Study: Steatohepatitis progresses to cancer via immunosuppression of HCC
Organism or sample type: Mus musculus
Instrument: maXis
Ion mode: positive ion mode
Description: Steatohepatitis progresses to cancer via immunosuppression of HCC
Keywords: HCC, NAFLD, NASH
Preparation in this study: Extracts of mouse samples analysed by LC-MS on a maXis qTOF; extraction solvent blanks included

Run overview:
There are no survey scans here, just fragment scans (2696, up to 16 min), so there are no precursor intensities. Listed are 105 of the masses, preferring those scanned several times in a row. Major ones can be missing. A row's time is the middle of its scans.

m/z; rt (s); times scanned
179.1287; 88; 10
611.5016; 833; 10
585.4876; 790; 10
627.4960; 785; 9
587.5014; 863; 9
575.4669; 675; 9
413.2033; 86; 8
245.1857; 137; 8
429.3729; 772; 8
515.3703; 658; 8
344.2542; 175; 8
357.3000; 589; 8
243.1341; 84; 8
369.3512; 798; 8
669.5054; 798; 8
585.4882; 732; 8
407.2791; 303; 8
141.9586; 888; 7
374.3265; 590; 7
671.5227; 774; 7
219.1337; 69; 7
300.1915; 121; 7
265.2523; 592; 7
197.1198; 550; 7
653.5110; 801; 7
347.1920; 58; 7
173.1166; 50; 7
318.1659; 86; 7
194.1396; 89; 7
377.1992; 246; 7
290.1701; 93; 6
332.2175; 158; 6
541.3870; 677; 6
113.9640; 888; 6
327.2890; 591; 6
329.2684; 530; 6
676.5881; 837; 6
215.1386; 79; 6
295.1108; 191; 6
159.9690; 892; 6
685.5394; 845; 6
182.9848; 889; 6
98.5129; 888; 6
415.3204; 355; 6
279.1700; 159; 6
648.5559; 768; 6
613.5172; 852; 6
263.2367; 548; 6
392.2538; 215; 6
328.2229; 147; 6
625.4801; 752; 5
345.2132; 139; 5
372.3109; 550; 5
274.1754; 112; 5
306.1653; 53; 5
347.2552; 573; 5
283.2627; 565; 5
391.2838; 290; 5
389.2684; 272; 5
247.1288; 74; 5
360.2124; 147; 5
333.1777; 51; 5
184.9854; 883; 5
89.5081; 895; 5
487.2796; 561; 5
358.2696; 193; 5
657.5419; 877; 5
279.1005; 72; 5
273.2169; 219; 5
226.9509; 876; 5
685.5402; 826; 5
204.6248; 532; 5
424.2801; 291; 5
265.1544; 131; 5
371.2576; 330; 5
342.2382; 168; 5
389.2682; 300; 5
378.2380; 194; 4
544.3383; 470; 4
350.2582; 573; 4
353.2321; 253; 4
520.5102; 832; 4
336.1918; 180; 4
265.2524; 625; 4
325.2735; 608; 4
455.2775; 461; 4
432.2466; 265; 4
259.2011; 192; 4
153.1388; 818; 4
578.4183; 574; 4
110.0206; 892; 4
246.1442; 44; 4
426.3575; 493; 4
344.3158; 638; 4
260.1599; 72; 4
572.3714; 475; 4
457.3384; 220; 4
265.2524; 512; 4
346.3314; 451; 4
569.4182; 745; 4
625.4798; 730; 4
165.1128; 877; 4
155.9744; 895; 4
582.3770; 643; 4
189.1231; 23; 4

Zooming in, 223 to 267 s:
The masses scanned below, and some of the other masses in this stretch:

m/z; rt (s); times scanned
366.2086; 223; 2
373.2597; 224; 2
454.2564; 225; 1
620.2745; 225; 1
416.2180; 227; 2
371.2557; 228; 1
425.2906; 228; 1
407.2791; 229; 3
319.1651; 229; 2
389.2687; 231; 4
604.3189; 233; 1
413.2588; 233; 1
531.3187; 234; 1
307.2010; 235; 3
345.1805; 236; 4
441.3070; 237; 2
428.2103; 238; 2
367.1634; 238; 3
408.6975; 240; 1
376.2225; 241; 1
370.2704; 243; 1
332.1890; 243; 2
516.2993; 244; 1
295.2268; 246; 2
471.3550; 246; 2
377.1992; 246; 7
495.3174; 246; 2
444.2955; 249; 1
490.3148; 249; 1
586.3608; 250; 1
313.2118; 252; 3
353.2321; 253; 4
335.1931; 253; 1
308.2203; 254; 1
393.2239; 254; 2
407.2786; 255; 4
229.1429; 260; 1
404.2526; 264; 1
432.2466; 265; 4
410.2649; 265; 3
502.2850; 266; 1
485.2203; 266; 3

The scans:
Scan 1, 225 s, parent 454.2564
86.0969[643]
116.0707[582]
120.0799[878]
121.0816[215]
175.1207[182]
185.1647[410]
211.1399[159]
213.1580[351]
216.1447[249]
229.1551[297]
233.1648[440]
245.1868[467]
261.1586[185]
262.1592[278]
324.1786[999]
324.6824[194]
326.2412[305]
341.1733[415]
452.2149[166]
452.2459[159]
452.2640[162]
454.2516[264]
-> Small ions: 116.0707 C5H10NO2+, 86.0969 C5H12N+. Commonly read as 86.0969 (leucine or isoleucine immonium), though other structures fit. No formula scored well. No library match.

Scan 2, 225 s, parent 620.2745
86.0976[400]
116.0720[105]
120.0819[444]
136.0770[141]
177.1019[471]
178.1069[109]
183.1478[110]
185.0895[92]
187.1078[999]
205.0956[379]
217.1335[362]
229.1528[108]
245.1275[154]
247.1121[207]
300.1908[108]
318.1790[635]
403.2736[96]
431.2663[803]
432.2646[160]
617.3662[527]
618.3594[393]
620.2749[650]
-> Likely formula C29H41N5O8S ([M+H]+, ion C29H42N5O8S+). This scan alone may not settle the call. Estimated probability 0.84.
Possible structures for C29H41N5O8S [M+H]+ (probability):
CSCCC(NC(=O)C(N)CCC(=O)O)C(=O)N1CCCC1C(=O)NC(Cc1ccccc1)C(=O)N1CCCC1C(=O)O (in silico) 0.19
not listed 0.81
Fragment ions:
120.0819 C8H10N+
177.1019 C10H13N2O+
187.1078 C8H15N2O3+
217.1335 C13H17N2O+
245.1275 C12H15N5O+•
620.2749 C29H42N5O8S+ (precursor)

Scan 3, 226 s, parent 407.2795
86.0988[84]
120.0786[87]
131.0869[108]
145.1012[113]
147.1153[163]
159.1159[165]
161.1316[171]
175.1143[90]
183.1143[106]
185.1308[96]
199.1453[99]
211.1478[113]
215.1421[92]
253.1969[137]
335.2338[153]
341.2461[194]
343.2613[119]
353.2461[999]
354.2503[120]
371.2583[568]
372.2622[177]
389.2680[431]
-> Ion formula C24H39O5+; adduct and structure open.

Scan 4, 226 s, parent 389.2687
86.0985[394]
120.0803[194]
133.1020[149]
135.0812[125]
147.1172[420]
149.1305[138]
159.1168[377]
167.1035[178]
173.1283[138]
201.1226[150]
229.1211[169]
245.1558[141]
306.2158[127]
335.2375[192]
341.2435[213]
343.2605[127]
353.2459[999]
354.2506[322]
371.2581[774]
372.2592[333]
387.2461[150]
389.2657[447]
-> Neutral losses: H2O to 371.2581, 3 H2O to 335.2375. Small ions: 159.1168 C12H15+, 147.1172 C11H15+, 135.0812 C9H11O+, 133.1020 C10H13+, 120.0803 C8H10N+. Commonly read as 120.0803 (phenylalanine immonium), though other structures fit. No formula scored well. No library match.

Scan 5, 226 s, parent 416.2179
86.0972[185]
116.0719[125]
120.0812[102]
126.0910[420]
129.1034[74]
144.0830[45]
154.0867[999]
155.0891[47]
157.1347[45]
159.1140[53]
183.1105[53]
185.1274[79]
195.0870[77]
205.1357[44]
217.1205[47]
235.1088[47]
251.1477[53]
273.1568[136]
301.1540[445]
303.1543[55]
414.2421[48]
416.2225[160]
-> Likely formula C22H29N3O5 ([M+H]+, ion C22H30N3O5+). Estimated probability 0.75.
Fragment ions:
86.0972 C5H12N+
120.0812 C8H10N+
126.0910 C7H12NO+
154.0867 C8H12NO2+
235.1088 C12H15N2O3+ (loss of C10H15NO2)
301.1540 C17H21N2O3+ (loss of C5H9NO2)
416.2225 C22H30N3O5+ (precursor)

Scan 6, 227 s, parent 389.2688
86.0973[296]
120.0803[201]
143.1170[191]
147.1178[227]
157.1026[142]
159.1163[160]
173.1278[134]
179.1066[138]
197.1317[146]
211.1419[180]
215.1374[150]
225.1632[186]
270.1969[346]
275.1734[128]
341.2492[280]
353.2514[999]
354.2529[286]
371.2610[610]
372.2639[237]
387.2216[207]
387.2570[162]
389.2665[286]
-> Small ions: 159.1163 C12H15+, 120.0803 C8H10N+, 86.0973 C5H12N+. Commonly read as 120.0803 (phenylalanine immonium), 86.0973 (leucine or isoleucine immonium), though other structures fit. No formula scored well. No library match.

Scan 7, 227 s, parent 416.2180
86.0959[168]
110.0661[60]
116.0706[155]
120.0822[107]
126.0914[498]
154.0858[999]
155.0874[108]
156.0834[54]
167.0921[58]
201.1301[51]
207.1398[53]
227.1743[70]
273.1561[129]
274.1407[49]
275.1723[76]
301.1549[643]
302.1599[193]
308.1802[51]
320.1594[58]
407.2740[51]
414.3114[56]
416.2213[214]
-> Best ion formula, uncertain: C22H30N3O5+. Estimated probability 0.57.
Fragment ions:
86.0959 C5H12N+
116.0706 C5H10NO2+
126.0914 C7H12NO+
154.0858 C8H12NO2+
167.0921 C6H15O5+
274.1407 C11H20N3O5+ (loss of C11H10)
301.1549 C17H21N2O3+ (loss of C5H9NO2)
320.1594 C16H22N3O4+ (loss of C6H8O)
416.2213 C22H30N3O5+ (precursor)

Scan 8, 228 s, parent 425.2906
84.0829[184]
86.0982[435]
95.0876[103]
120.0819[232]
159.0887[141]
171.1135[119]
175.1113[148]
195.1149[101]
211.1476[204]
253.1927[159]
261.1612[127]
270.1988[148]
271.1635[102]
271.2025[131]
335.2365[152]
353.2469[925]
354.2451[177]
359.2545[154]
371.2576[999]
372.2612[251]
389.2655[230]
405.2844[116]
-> Neutral losses: HF to 405.2844. No formula scored well. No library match.

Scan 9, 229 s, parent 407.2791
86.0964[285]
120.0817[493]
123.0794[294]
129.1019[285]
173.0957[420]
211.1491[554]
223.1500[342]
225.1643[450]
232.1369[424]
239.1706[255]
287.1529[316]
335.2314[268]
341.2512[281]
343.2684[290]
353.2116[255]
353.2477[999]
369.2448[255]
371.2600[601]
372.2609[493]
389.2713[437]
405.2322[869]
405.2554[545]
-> Neutral losses: 2 H2O to 371.2600, 3 H2O to 353.2477. Small ions: 86.0964 C5H12N+. Commonly read as 86.0964 (leucine or isoleucine immonium), though other structures fit. No formula scored well. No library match.

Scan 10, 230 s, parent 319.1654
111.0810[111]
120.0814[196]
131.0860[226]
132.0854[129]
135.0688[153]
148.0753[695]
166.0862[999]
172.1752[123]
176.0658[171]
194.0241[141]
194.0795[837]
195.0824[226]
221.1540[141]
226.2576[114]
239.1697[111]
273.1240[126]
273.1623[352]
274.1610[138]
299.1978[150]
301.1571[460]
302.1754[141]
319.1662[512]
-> Likely formula C17H22N2O4 ([M+H]+, ion C17H23N2O4+).

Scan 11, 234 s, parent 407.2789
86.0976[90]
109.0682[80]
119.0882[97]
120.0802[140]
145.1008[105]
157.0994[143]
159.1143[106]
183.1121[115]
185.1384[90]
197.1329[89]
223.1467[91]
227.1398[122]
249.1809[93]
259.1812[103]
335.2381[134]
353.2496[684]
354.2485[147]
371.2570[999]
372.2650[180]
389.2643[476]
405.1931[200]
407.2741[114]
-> Small ions: 145.1008 C11H13+, 120.0802 C8H10N+. No formula scored well. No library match.

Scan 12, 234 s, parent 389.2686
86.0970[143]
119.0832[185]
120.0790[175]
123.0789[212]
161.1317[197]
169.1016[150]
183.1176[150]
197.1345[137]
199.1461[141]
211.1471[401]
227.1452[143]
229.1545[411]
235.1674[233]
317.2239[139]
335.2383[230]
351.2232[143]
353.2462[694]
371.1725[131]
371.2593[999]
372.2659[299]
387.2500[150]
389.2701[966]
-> Neutral losses: H2O to 371.2593, 3 H2O to 335.2383. Small ions: 169.1016 C13H13+, 86.0970 C5H12N+. No formula scored well. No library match.

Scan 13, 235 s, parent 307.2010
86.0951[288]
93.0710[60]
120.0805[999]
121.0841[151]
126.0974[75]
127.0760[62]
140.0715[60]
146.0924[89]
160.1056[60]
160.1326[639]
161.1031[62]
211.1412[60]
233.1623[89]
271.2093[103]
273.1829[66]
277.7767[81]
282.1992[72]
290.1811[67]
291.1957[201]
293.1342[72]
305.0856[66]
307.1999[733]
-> Small ions: 127.0760 C7H11O2+, 120.0805 C8H10N+. Commonly read as 120.0805 (phenylalanine immonium), though other structures fit. No formula scored well. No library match.

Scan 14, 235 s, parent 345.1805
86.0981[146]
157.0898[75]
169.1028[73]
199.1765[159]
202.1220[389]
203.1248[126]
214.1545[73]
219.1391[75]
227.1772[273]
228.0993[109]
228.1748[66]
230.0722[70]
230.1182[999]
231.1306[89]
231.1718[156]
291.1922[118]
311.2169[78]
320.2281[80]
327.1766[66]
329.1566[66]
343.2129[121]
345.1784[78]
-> Likely formula C19H24N2O4 ([M+H]+, ion C19H25N2O4+). Estimated probability 0.89.
Fragment ions:
202.1220 C13H16NO+ (loss of C6H9NO3)
219.1391 C14H19O2+ (loss of C5H6N2O2)
228.1748 C16H22N+ (loss of C3H3NO4)
230.1182 C14H16NO2+ (loss of C5H9NO2)
345.1784 C19H25N2O4+ (precursor)

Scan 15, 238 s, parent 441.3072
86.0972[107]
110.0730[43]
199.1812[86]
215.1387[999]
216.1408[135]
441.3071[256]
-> Likely formula C22H40N4O5 ([M+H]+, ion C22H41N4O5+). Estimated probability 0.95.
Possible structures for C22H40N4O5 [M+H]+ (probability):
CC(C)CC(N)C(=O)NC(CC(C)C)C(=O)N1CCCC1C(=O)NC(C(=O)O)C(C)C (in silico) 0.05
CCC(C)C(NC(=O)C(N)CC(C)C)C(=O)N1CCCC1C(=O)NC(C(=O)O)C(C)C (in silico) 0.03
CCC(C)C(N)C(=O)NC(CC(C)C)C(=O)N1CCCC1C(=O)NC(C(=O)O)C(C)C (in silico) 0.03
not listed 0.89
Fragment ions:
86.0972 C5H12N+
199.1812 C11H23N2O+
215.1387 C10H19N2O3+
441.3071 C22H41N4O5+ (precursor)

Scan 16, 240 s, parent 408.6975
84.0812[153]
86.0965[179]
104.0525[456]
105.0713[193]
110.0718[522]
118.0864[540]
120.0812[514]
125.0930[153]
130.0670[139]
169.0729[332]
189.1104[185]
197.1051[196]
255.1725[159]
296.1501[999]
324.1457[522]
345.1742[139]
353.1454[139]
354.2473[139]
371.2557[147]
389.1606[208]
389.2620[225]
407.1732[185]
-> Small ions: 120.0812 C8H10N+, 118.0864 C5H12NO2+, 86.0965 C5H12N+, 84.0812 C5H10N+. Commonly read as 120.0812 (phenylalanine immonium), 86.0965 (leucine or isoleucine immonium), 84.0812 (lysine or pipecolate immonium), though other structures fit. No formula scored well. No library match.

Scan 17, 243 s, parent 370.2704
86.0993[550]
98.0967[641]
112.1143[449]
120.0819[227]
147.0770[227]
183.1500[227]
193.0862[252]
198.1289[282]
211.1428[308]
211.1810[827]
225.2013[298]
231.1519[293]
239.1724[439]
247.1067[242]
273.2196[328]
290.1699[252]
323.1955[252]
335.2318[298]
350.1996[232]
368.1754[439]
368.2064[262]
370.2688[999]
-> Small ions: 147.0770 C5H11N2O3+, 98.0967 C6H12N+. No formula scored well. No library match.

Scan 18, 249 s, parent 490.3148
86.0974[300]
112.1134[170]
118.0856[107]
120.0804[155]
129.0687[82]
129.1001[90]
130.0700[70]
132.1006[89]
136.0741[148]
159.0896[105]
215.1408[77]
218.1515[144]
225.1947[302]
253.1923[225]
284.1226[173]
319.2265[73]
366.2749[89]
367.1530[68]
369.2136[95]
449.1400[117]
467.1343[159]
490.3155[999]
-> Small ions: 120.0804 C8H10N+, 118.0856 C5H12NO2+. Commonly read as 120.0804 (phenylalanine immonium), though other structures fit. No formula scored well. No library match.

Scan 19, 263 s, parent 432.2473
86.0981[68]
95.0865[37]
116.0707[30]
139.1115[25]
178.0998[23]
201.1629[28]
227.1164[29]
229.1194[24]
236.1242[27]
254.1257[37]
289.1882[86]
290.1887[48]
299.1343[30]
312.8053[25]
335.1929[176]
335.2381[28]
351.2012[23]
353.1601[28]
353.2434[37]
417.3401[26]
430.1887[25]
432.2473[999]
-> Likely formula C21H35N3O5 ([M+Na]+, ion C21H35N3NaO5+). Another ion of the same compound would help confirm this. Estimated probability 0.92.
Fragment ions:
95.0865 C7H11+
116.0707 C5H10NO2+
139.1115 C9H15O+
178.0998 C11H14O2+•
227.1164 C12H16N2NaO+
236.1242 C8H18N3O5+ (loss of C13H17Na)
254.1257 C13H17N3NaO+ (loss of C8H18O4)
289.1882 C15H26N2NaO2+ (loss of C6H9NO3)
335.1929 C16H28N2NaO4+ (loss of C5H7NO)
353.2434 C19H33N2O4+ (loss of C2H2NNaO)
432.2473 C21H35N3NaO5+ (precursor)

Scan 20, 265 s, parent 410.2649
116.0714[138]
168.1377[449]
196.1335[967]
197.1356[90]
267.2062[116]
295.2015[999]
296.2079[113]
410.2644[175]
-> Appears at about the same time as scan 19, and the two masses fit one molecule, C21H35N3O5, as [M+Na]+ there and [M+H]+ here. The ion is then C21H36N3O5+.
Fragment ions:
116.0714 C5H10NO2+
168.1377 C10H18NO+
196.1335 C11H18NO2+
267.2062 C15H27N2O2+ (loss of C6H9NO3)
295.2015 C16H27N2O3+ (loss of C5H9NO2)
410.2644 C21H36N3O5+ (precursor)

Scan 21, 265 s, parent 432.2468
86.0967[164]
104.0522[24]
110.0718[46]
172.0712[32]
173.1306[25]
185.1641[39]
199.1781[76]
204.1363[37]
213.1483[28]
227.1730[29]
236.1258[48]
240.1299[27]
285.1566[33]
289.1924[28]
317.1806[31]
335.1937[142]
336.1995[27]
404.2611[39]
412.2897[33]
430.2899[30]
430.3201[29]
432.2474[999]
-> Likely formula C21H35N3O5 ([M+Na]+, ion C21H35N3NaO5+). Estimated probability 0.92. Class: Carboxylic acids and derivatives. Another ion of the same compound would help confirm this.
Fragment ions:
86.0967 C5H12N+
110.0718 C5H8N3+
172.0712 C6H10N3O3+
185.1641 C10H21N2O+
204.1363 C11H19NNaO+
213.1483 C12H21O3+
227.1730 C10H24N2NaO2+
236.1258 C11H19NNaO3+ (loss of C10H16N2O2)
285.1566 C15H22N2NaO2+ (loss of C6H13NO3)
335.1937 C16H28N2NaO4+ (loss of C5H7NO)
432.2474 C21H35N3NaO5+ (precursor)

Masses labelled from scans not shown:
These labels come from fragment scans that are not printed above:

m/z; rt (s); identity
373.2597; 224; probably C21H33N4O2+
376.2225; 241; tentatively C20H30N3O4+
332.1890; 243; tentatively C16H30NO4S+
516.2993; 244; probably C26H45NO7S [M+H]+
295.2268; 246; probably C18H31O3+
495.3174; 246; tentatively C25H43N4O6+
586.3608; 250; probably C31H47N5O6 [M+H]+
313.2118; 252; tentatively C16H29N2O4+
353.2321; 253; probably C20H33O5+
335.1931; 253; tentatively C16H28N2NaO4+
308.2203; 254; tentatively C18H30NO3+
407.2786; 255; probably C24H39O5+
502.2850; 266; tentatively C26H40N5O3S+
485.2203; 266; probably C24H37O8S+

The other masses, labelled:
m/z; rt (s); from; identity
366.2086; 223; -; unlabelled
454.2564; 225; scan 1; unlabelled
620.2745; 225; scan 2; probably C29H41N5O8S [M+H]+
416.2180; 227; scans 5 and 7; probably C22H29N3O5 [M+H]+
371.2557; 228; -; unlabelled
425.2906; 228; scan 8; unlabelled
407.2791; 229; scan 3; probably C24H39O5+
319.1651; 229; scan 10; probably C17H22N2O4 [M+H]+
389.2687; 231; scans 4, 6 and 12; unlabelled
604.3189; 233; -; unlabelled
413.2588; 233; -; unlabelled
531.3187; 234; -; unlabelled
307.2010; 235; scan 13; unlabelled
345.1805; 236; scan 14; probably C19H24N2O4 [M+H]+
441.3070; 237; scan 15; probably C22H40N4O5 [M+H]+
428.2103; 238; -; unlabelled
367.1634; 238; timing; probably [M+Na]+ of the molecule that gives 345.1805 (C19H24N2O4)
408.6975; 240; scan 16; unlabelled
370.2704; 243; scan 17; unlabelled
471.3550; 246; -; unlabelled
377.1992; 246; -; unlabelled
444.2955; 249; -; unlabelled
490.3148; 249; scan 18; unlabelled
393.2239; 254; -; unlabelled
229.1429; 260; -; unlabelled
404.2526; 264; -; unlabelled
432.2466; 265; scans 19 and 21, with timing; probably [M+Na]+ of the molecule that gives 410.2649 (C21H35N3O5)
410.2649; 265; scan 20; probably C21H35N3O5 [M+H]+

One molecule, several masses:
- At 236 s, 2 masses probably come from one molecule, C19H24N2O4: 345.1805 [M+H]+ and 367.1634 [M+Na]+.
- At 265 s, 2 masses probably come from one molecule, C21H35N3O5: 410.2649 [M+H]+ and 432.2466 [M+Na]+.